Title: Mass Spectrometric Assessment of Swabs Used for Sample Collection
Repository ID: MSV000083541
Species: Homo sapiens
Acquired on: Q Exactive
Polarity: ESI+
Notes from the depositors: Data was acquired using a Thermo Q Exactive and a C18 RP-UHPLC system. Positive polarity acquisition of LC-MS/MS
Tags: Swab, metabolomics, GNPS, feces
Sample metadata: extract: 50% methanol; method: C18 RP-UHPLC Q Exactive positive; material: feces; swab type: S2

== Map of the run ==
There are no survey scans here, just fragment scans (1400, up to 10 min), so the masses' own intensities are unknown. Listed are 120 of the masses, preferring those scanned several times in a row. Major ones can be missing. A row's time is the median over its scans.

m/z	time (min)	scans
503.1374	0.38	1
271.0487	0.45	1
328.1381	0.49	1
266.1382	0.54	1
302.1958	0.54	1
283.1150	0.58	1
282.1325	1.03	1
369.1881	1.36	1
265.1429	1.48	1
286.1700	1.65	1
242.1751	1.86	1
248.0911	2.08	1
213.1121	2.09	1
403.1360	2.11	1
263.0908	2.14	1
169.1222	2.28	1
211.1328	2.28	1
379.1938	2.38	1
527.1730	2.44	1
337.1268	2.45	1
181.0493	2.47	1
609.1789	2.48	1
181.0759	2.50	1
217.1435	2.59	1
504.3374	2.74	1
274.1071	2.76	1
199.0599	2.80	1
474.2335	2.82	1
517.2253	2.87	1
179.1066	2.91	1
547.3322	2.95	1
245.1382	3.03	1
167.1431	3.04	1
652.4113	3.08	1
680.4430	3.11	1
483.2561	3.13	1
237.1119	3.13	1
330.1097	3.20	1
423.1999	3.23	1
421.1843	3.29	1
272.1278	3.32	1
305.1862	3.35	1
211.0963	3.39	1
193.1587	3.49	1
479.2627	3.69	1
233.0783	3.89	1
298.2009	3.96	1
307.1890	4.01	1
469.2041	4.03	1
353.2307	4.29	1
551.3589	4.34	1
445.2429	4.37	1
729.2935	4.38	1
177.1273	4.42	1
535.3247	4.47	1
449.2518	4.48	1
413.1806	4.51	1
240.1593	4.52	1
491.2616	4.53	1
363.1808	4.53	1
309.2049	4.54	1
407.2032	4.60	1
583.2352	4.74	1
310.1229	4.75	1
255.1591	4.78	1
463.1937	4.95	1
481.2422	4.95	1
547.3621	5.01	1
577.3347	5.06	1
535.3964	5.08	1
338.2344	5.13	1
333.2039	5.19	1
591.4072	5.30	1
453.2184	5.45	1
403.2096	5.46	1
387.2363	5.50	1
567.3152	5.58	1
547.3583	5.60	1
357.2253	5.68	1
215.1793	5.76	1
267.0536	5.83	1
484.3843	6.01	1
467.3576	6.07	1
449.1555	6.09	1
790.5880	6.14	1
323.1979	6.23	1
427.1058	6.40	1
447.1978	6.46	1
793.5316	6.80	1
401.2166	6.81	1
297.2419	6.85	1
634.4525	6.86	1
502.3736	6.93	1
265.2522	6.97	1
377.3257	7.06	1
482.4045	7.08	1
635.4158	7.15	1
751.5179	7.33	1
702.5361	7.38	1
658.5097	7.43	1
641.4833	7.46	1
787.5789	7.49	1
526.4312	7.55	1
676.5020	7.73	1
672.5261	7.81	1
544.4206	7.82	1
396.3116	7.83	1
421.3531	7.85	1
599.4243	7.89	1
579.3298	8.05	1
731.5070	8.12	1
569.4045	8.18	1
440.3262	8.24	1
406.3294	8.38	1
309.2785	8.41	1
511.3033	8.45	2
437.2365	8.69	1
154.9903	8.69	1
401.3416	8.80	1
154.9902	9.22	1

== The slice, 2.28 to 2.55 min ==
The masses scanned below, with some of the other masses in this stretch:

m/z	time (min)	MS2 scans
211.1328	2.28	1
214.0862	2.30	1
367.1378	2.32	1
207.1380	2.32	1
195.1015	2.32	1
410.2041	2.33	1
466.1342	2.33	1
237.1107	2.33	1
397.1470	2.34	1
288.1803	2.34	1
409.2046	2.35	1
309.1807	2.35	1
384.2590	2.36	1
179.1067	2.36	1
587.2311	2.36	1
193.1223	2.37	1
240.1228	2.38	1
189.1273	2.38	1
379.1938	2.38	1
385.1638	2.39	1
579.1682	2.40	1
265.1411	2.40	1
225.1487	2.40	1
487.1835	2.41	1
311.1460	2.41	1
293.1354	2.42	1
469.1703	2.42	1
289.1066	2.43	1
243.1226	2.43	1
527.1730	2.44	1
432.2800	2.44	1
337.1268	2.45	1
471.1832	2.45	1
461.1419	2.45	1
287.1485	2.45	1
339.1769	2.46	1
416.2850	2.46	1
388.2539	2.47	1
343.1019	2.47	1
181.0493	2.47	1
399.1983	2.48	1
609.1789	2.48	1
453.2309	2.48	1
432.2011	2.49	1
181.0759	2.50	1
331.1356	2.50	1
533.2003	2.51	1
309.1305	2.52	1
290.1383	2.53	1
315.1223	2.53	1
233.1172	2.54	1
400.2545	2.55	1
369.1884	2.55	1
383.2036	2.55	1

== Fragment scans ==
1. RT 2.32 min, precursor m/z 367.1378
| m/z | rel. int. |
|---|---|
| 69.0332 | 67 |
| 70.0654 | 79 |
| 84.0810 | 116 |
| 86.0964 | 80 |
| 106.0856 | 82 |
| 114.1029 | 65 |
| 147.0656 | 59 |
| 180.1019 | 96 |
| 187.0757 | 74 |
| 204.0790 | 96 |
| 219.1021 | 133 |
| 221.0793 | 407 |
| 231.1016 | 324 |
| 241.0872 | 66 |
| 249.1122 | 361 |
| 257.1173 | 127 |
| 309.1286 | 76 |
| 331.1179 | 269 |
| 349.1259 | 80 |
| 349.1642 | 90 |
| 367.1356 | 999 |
Losses from the precursor: 2 H2O to 331.1179, C6H10O4 to 221.0793, C6H12O6 to 187.0757. By mass alone: 106.0856 C4H12NO2+, 86.0964 C5H12N+, 84.0810 C5H10N+, 70.0654 C4H8N+.

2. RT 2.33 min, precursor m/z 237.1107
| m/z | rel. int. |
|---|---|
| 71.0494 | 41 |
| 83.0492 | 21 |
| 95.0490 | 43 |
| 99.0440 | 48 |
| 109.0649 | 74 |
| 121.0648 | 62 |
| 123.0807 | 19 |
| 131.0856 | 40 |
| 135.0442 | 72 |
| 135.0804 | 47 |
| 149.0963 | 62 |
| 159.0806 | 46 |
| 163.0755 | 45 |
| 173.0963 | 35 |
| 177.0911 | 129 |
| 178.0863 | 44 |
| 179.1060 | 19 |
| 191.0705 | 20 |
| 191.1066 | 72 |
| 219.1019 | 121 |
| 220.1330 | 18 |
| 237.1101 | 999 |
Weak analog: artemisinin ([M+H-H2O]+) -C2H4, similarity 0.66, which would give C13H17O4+. Losses from the precursor: CH2O2 to 191.1066, C2H4O2 to 177.0911. By mass alone: 149.0963 C10H13O+, 131.0856 C10H11+, 123.0807 C8H11O+, 121.0648 C8H9O+, 109.0649 C7H9O+, 83.0492 C5H7O+, 71.0494 C4H7O+.

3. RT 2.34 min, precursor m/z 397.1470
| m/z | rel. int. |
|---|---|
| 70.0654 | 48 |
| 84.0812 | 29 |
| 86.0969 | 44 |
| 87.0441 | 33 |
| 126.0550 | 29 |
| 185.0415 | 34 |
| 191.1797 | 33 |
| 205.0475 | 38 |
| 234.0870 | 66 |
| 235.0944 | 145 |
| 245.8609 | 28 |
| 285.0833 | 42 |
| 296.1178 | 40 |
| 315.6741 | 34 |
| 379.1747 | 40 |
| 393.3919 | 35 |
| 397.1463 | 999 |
Losses from the precursor: C6H10O5 to 235.0944. By mass alone: 126.0550 C6H8NO2+, 87.0441 C4H7O2+, 86.0969 C5H12N+, 84.0812 C5H10N+, 70.0654 C4H8N+.

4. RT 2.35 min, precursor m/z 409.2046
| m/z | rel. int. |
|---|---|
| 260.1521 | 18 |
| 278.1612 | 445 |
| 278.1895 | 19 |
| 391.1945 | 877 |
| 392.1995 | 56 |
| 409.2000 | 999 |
Losses from the precursor: H2O to 391.1945.

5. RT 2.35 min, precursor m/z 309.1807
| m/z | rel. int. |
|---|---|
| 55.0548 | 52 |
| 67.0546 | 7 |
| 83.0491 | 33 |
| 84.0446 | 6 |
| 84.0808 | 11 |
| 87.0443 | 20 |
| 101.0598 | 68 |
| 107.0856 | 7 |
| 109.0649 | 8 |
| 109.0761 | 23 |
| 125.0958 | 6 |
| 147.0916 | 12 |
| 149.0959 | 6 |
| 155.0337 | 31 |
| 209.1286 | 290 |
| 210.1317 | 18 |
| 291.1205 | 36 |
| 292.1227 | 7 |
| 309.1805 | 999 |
Best ion formula, uncertain: C16H25N2O4+.
Assigned peaks: 55.0548 C4H7+; 83.0491 C5H7O+; 87.0443 C4H7O2+; 101.0598 C5H9O2+; 109.0761 C6H9N2+; 147.0916 C9H11N2+; 155.0337 C7H7O4+; 209.1286 C11H17N2O2+; 309.1805 C16H25N2O4+ precursor

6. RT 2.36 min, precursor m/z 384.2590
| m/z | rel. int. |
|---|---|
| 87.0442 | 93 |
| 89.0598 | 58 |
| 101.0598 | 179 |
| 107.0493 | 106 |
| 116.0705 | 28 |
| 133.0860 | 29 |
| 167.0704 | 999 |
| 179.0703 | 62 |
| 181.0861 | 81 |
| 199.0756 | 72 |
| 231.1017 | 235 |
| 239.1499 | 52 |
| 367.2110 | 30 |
Best ion formula, uncertain: C17H38NO8+. Another ion of the same compound would help confirm this.
Assigned peaks: 87.0442 C4H7O2+; 89.0598 C4H9O2+; 101.0598 C5H9O2+; 107.0493 C7H7O+; 167.0704 C9H11O3+; 179.0703 C10H11O3+; 181.0861 C10H13O3+; 239.1499 C10H23O6+

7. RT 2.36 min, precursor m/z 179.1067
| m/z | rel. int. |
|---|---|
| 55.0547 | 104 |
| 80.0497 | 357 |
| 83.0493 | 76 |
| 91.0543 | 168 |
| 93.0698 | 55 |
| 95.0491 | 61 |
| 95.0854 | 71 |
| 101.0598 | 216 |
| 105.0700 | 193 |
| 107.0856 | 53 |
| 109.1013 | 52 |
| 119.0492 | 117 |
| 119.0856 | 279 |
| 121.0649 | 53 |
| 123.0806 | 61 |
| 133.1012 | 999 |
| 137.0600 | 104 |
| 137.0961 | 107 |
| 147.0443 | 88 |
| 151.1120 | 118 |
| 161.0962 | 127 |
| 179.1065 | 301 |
Likely formula C11H14O2 ([M+H]+, ion C11H15O2+).
Assigned peaks: 55.0547 C4H7+; 83.0493 C5H7O+; 91.0543 C7H7+; 93.0698 C7H9+; 95.0491 C6H7O+; 95.0854 C7H11+; 101.0598 C5H9O2+; 105.0700 C8H9+; 107.0856 C8H11+; 109.1013 C8H13+; 119.0492 C8H7O+; 119.0856 C9H11+; 121.0649 C8H9O+; 123.0806 C8H11O+; 133.1012 C10H13+; 137.0600 C8H9O2+; 137.0961 C9H13O+; 151.1120 C10H15O+; 161.0962 C11H13O+; 179.1065 C11H15O2+ precursor
Ranked candidates: Loliolide, CC1(C)CC(O)CC2(C)OC(=O)C=C12 as [M+H-H2O]+, p=19%; 4a,7-dimethyl-6,8a-dihydro-5H-chromen-2-one, CC1=CC2OC(=O)C=CC2(C)CC1 as [M+H]+, p=4%; something else, p=77%

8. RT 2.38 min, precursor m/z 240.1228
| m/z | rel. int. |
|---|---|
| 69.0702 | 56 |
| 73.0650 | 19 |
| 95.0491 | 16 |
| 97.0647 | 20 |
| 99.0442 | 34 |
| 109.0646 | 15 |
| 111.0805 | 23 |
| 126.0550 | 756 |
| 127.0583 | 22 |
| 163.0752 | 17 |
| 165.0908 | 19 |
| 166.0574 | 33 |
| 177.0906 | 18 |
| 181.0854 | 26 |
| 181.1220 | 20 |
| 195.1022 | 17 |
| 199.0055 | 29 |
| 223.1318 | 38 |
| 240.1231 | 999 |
Likely formula C12H17NO4 ([M+H]+, ion C12H18NO4+).
Assigned peaks: 69.0702 C5H9+; 99.0442 C5H7O2+; 126.0550 C6H8NO2+; 240.1231 C12H18NO4+ precursor
Ranked candidates for C12H17NO4 [M+H]+: 6-(3-hydroxy-2-methyl-4-oxo-1-pyridinyl)hexanoic acid, Cc1c(O)c(=O)ccn1CCCCCC(=O)O, p=19%; 6-(4-hydroxy-2-methyl-6-oxo-1-pyridinyl)hexanoic acid, Cc1cc(O)cc(=O)n1CCCCCC(=O)O, p=3%; something else, p=78%

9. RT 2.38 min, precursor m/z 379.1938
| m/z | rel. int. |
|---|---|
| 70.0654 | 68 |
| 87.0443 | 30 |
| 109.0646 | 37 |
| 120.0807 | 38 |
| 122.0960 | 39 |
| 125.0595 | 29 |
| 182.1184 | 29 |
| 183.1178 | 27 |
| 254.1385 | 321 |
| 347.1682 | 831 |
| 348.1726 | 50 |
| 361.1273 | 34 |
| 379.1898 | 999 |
Losses from the precursor: CH4O to 347.1682. By mass alone: 70.0654 C4H8N+.

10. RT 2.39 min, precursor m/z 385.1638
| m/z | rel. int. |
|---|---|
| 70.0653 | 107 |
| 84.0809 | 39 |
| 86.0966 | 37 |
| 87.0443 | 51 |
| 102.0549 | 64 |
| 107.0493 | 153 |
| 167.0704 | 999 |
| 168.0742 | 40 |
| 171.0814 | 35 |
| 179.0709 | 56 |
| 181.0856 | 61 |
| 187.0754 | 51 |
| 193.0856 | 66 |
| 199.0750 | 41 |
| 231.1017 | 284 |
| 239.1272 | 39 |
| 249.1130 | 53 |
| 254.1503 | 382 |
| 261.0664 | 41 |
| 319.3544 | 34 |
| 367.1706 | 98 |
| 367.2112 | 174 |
By mass alone: 107.0493 C7H7O+, 102.0549 C4H8NO2+, 87.0443 C4H7O2+, 70.0653 C4H8N+.

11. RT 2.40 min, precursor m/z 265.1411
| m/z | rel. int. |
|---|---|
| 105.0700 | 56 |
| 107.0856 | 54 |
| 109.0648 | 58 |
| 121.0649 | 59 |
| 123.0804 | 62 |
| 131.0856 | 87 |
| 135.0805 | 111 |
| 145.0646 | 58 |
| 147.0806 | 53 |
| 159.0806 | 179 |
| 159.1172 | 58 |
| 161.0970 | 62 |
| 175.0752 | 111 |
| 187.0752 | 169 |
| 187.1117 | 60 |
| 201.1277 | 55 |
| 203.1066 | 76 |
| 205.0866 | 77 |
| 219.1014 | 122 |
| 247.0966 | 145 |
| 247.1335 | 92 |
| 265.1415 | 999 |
Likely formula C13H22O4 ([M+Na]+, ion C13H22NaO4+). Another ion of the same compound would help confirm this.
Assigned peaks: 105.0700 C8H9+; 107.0856 C8H11+; 109.0648 C7H9O+; 121.0649 C8H9O+; 123.0804 C8H11O+; 131.0856 C10H11+; 135.0805 C9H11O+; 145.0646 C10H9O+; 147.0806 C10H11O+; 159.0806 C11H11O+; 159.1172 C12H15+; 161.0970 C11H13O+; 187.1117 C13H15O+; 265.1415 C13H22NaO4+ precursor

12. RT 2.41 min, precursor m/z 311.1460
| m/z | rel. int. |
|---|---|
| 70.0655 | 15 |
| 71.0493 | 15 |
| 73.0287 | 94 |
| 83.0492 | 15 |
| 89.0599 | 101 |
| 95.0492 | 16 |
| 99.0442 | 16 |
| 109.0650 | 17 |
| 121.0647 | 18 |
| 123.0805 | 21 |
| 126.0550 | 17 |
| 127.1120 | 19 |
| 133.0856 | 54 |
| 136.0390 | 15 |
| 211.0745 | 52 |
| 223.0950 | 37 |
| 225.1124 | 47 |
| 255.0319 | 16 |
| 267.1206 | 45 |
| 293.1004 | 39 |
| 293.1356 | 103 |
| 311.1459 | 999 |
Losses from the precursor: H2O to 293.1356. By mass alone: 127.1120 C8H15O+, 126.0550 C6H8NO2+, 123.0805 C8H11O+, 109.0650 C7H9O+, 99.0442 C5H7O2+, 95.0492 C6H7O+, 89.0599 C4H9O2+, 83.0492 C5H7O+, 73.0287 C3H5O2+, 71.0493 C4H7O+, 70.0655 C4H8N+.

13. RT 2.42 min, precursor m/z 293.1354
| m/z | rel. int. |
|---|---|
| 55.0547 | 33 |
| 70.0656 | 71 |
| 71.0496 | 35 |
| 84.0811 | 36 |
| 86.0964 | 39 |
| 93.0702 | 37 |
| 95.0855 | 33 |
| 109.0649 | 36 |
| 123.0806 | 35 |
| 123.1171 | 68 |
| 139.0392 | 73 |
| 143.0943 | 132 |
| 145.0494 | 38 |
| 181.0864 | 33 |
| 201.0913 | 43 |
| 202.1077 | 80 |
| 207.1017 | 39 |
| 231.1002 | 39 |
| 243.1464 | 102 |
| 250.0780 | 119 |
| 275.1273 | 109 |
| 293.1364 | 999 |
By mass alone: 139.0392 C7H7O3+, 123.1171 C9H15+, 123.0806 C8H11O+, 109.0649 C7H9O+, 95.0855 C7H11+, 93.0702 C7H9+, 86.0964 C5H12N+, 84.0811 C5H10N+, 71.0496 C4H7O+, 70.0656 C4H8N+, 55.0547 C4H7+.

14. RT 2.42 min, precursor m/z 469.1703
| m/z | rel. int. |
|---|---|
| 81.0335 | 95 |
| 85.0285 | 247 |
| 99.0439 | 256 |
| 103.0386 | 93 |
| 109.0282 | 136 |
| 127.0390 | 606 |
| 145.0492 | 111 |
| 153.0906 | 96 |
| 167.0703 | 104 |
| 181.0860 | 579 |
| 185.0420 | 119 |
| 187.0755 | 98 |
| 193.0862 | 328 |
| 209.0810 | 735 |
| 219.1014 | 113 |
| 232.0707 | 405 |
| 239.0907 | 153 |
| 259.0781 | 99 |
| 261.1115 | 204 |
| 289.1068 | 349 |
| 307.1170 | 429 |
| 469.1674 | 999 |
Best ion formula, uncertain: C20H30NaO11+. This scan alone may not settle the call.
Assigned peaks: 81.0335 C5H5O+; 85.0285 C4H5O2+; 99.0439 C5H7O2+; 103.0386 C4H7O3+; 109.0282 C6H5O2+; 127.0390 C6H7O3+; 145.0492 C6H9O4+; 153.0906 C9H13O2+; 167.0703 C9H11O3+; 181.0860 C10H13O3+; 185.0420 C6H10NaO5+; 187.0755 C12H11O2+; 193.0862 C11H13O3+; 209.0810 C11H13O4+; 219.1014 C13H15O3+; 232.0707 C11H13NaO4+•; 239.0907 C12H15O5+; 259.0781 C9H16NaO7+; 261.1115 C15H17O4+; 469.1674 C20H30NaO11+ precursor
Ranked candidates for C20H30O11 [M+Na]+: COc1cc(C=CCO)cc(OC)c1OC(CO)COC1OC(CO)C(O)C(O)C1O, p=37%; something else, p=63%

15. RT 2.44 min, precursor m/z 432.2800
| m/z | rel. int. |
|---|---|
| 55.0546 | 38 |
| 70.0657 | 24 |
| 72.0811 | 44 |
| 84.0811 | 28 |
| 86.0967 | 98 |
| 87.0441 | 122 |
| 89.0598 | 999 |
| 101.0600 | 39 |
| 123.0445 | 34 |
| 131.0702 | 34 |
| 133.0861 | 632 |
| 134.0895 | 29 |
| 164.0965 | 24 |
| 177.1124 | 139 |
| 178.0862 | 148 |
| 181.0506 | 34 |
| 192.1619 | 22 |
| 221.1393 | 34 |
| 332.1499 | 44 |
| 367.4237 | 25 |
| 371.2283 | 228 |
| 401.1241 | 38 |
[M+NH4]+ of C18H38O10, probably Nonaethylene glycol, OCCOCCOCCOCCOCCOCCOCCOCCOCCO. Likely class: Organooxygen compounds.
Assigned peaks: 87.0441 C4H7O2+; 89.0598 C4H9O2+ from *CCOCCO; 133.0861 C6H13O3+ from *CCOCCOCCO; 177.1124 C8H17O4+ from *CCOCCOCCOCCO; 178.0862 C10H12NO2+; 371.2283 C16H35O9+ from *OCCOCCOCCOCCOCCOCCOCCOCCO
Ranked candidates for C18H38O10 [M+NH4]+: Nonaethylene glycol, OCCOCCOCCOCCOCCOCCOCCOCCOCCO, p=84%; something else, p=16%

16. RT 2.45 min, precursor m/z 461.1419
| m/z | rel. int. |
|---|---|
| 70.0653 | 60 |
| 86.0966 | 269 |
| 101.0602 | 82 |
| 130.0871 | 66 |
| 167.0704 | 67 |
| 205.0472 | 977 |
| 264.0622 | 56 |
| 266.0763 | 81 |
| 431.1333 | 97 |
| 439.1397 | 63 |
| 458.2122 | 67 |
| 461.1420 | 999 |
By mass alone: 130.0871 C6H12NO2+, 101.0602 C5H9O2+, 86.0966 C5H12N+, 70.0653 C4H8N+.

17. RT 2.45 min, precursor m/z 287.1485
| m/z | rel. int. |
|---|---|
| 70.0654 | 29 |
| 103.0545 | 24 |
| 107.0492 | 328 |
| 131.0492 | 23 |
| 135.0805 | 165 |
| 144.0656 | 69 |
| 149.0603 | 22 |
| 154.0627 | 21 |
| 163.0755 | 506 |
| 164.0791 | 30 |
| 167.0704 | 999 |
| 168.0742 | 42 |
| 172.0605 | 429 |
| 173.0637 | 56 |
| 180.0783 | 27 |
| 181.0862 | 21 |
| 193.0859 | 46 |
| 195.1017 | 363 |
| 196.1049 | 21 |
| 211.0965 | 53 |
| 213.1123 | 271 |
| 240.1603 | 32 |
Tentatively COc1cc(CCCO)cc(OC)c1OC(CO)CO (C14H22O6, [M+H]+). Likely class: Benzene and substituted derivatives.
Assigned peaks: 107.0492 C7H7O+; 135.0805 C9H11O+; 167.0704 C9H11O3+; 193.0859 C11H13O3+; 195.1017 C11H15O3+; 211.0965 C11H15O4+; 213.1123 C11H17O4+
Ranked candidates for C14H22O6 [M+H]+: COc1cc(CCCO)cc(OC)c1OC(CO)CO, p=66%; something else, p=34%

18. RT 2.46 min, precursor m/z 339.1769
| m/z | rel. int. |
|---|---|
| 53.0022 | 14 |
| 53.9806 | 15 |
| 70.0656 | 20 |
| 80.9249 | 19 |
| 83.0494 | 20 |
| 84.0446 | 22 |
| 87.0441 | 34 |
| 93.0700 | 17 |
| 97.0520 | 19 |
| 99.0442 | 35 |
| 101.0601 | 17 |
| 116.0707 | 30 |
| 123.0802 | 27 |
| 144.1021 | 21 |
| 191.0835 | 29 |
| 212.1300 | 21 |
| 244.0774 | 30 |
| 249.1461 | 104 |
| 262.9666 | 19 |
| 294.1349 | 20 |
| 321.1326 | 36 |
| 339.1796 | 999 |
By mass alone: 144.1021 C7H14NO2+, 116.0707 C5H10NO2+, 101.0601 C5H9O2+, 99.0442 C5H7O2+, 93.0700 C7H9+, 87.0441 C4H7O2+, 84.0446 C4H6NO+, 83.0494 C5H7O+, 70.0656 C4H8N+.

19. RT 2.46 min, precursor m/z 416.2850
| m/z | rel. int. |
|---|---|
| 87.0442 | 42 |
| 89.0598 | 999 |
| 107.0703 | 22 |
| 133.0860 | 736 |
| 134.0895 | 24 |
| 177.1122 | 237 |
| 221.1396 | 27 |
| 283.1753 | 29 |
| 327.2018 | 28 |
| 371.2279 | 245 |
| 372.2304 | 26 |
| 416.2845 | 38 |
Likely formula C18H38O9 ([M+NH4]+, ion C18H42NO9+). Likely class: Organooxygen compounds.
Assigned peaks: 87.0442 C4H7O2+; 89.0598 C4H9O2+; 133.0860 C6H13O3+; 177.1122 C8H17O4+; 371.2279 C16H35O9+; 416.2845 C18H42NO9+ precursor
Ranked candidates for C18H38O9 [M+NH4]+: 3,6,9,12,15,18,21,24-octaoxahexacosan-1-ol, CCOCCOCCOCCOCCOCCOCCOCCOCCO, p=41%; something else, p=59%

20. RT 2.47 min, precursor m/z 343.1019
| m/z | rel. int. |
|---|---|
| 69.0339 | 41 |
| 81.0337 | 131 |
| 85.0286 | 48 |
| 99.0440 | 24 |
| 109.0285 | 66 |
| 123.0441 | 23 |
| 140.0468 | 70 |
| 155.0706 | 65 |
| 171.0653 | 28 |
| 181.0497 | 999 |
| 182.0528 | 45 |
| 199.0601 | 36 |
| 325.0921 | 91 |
[M+H-H2O]+ of C15H20O10; a weak lead is COc1cc(C(=O)OCC2OC(O)C(O)C(O)C2O)cc(OC)c1O or something close to it. Likely class: Tannins.
Assigned peaks: 69.0339 C4H5O+; 81.0337 C5H5O+; 85.0286 C4H5O2+; 109.0285 C6H5O2+; 155.0706 C8H11O3+; 181.0497 C9H9O4+; 325.0921 C15H17O8+
Ranked candidates for C15H20O10 [M+H-H2O]+: COc1cc(C(=O)OCC2OC(O)C(O)C(O)C2O)cc(OC)c1O, p=41%; Benzoic acid + 1O, 2MeO, O-Hex, COc1cc(C(=O)OC2OC(CO)C(O)C(O)C2O)cc(OC)c1O, p=5%; something else, p=54%

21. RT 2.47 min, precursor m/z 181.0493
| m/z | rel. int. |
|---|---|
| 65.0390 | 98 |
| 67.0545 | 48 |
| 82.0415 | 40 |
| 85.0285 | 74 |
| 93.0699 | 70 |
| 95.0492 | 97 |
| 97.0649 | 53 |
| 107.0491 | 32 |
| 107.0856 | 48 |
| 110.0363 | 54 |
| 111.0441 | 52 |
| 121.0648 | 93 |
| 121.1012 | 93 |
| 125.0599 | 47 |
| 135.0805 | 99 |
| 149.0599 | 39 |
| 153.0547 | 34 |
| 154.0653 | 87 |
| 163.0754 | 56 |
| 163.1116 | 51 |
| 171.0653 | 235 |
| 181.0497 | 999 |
The ion is C9H9O4+. Possibly formed in the source.
Assigned peaks: 65.0390 C5H5+; 67.0545 C5H7+; 85.0285 C4H5O2+; 93.0699 C7H9+; 95.0492 C6H7O+; 97.0649 C6H9O+; 107.0491 C7H7O+; 110.0363 C6H6O2+•; 111.0441 C6H7O2+; 125.0599 C7H9O2+; 153.0547 C8H9O3+; 181.0497 C9H9O4+ precursor

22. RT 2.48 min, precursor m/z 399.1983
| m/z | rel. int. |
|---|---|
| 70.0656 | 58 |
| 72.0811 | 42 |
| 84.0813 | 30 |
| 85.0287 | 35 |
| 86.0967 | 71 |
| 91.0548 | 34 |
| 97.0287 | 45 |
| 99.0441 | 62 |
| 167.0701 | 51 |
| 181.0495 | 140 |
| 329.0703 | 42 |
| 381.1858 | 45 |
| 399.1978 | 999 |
By mass alone: 99.0441 C5H7O2+, 97.0287 C5H5O2+, 91.0548 C7H7+, 86.0967 C5H12N+, 85.0287 C4H5O2+, 84.0813 C5H10N+, 72.0811 C4H10N+, 70.0656 C4H8N+.

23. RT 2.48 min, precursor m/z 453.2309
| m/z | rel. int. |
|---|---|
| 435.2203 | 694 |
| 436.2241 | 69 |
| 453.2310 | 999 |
Likely formula C19H34N4O7 ([M+Na]+, ion C19H34N4NaO7+). Another ion of the same compound would help confirm this.
Assigned peaks: 435.2203 C19H32N4NaO6+; 453.2310 C19H34N4NaO7+ precursor

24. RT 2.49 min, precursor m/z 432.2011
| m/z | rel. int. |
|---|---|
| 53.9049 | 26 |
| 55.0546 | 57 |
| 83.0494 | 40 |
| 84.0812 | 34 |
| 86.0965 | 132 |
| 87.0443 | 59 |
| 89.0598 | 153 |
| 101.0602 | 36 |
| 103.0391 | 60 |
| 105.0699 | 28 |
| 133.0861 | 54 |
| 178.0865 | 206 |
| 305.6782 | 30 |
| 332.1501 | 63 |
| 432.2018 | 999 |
Candidate ion formulas, none certain: C23H30NO7+, score 0.84. Under C23H30NO7+: assigned ions: 332.1501 C18H22NO5+, 178.0865 C10H12NO2+, 133.0861 C6H13O3+, 105.0699 C8H9+, 103.0391 C4H7O3+, 101.0602 C5H9O2+, 89.0598 C4H9O2+, 87.0443 C4H7O2+, 83.0494 C5H7O+, 55.0546 C4H7+.

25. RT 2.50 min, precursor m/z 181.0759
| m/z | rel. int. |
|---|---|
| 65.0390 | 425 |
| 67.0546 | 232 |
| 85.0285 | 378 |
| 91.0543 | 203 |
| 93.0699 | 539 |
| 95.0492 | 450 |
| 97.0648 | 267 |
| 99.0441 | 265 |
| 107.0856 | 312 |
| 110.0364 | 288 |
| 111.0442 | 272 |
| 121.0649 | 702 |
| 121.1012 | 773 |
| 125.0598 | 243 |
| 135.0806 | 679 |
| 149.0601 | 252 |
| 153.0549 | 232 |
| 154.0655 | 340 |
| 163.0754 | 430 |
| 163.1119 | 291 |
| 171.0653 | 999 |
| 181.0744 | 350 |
The ion is C12H9N2+. This scan alone may not settle the call.

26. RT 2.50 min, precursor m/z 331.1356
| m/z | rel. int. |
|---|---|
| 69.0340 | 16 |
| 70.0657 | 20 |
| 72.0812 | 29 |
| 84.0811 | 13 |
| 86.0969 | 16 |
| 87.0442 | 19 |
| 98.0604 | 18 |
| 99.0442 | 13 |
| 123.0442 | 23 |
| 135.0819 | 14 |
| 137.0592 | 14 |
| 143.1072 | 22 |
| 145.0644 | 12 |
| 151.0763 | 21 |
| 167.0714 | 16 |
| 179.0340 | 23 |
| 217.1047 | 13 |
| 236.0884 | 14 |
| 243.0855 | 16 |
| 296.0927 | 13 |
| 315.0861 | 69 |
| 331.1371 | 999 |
By mass alone: 151.0763 C9H11O2+, 143.1072 C8H15O2+, 123.0442 C7H7O2+, 99.0442 C5H7O2+, 98.0604 C5H8NO+, 87.0442 C4H7O2+, 86.0969 C5H12N+, 84.0811 C5H10N+, 72.0812 C4H10N+, 70.0657 C4H8N+, 69.0340 C4H5O+.

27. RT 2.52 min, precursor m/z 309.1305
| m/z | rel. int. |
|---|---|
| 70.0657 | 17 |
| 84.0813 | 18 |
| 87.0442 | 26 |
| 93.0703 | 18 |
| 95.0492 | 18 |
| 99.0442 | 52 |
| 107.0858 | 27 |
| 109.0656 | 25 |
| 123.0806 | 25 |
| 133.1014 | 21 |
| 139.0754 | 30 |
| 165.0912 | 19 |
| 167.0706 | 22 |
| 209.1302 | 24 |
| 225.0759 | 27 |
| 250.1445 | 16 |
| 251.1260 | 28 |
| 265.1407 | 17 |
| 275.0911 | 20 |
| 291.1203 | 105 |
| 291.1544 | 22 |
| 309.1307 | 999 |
Appears at about the same time as scan 17, and together they fit one molecule, C14H22O6, as [M+H]+ there and [M+Na]+ here. Without that clue: Candidate ion formulas, none certain: C11H21N2O8+, score 0.16. Losses from the precursor: H2O to 291.1203, CO2 to 265.1407. By mass alone: 133.1014 C10H13+, 123.0806 C8H11O+, 109.0656 C7H9O+, 107.0858 C8H11+, 99.0442 C5H7O2+, 95.0492 C6H7O+, 93.0703 C7H9+, 87.0442 C4H7O2+, 84.0813 C5H10N+, 70.0657 C4H8N+.

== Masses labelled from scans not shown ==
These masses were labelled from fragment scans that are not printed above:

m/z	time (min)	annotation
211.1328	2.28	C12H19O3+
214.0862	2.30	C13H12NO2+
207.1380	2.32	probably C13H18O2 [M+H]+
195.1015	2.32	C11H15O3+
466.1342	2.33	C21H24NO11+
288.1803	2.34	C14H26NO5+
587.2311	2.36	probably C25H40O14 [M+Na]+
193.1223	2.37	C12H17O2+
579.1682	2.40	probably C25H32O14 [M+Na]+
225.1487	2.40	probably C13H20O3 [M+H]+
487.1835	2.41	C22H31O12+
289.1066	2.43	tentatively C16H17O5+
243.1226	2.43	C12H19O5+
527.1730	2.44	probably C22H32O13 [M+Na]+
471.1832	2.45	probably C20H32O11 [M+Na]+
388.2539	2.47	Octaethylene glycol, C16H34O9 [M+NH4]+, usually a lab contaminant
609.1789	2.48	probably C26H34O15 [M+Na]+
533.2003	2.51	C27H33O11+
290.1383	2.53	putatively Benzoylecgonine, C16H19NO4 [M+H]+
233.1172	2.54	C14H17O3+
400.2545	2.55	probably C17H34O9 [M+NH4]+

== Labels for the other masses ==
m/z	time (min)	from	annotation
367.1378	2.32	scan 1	no label
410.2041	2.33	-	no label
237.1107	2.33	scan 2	no label
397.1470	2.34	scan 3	no label
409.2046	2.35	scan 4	no label
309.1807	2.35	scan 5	tentatively C16H25N2O4+
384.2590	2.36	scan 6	tentatively C17H38NO8+
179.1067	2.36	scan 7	probably C11H14O2 [M+H]+
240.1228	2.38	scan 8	probably C12H17NO4 [M+H]+
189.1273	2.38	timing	probably [M+H-H2O]+ of the molecule that gives 207.1380 (C13H18O2)
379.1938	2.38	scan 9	no label
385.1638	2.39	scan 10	no label
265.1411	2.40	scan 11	probably C13H22O4 [M+Na]+
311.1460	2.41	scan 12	no label
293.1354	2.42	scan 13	no label
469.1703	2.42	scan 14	tentatively C20H30NaO11+
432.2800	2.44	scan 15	likely Nonaethylene glycol, C18H38O10 [M+NH4]+, usually a lab contaminant
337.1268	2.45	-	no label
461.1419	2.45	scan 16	no label
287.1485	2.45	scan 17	tentatively COc1cc(CCCO)cc(OC)c1OC(CO)CO, C14H22O6 [M+H]+
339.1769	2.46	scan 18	no label
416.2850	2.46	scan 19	probably C18H38O9 [M+NH4]+, in a PEG-type series, so probably a contaminant
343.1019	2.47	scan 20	tentatively COc1cc(C(=O)OCC2OC(O)C(O)C(O)C2O)cc(OC)c1O or an isomer, C15H20O10 [M+H-H2O]+
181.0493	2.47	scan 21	C9H9O4+
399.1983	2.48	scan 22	no label
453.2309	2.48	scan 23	probably C19H34N4O7 [M+Na]+
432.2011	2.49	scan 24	no label
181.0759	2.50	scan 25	probably C12H9N2+
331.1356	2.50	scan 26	no label
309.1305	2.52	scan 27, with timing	probably [M+Na]+ of the molecule that gives 287.1485 (tentatively COc1cc(CCCO)cc(OC)c1OC(CO)CO)
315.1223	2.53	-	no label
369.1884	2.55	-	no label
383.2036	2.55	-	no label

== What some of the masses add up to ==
- At 2.32 min, 2 masses probably come from one molecule, C13H18O2: 207.1380 [M+H]+ and 189.1273 [M+H-H2O]+.
- At 2.45 min, 2 masses probably come from one molecule, tentatively COc1cc(CCCO)cc(OC)c1OC(CO)CO (C14H22O6): 287.1485 [M+H]+ and 309.1305 [M+Na]+.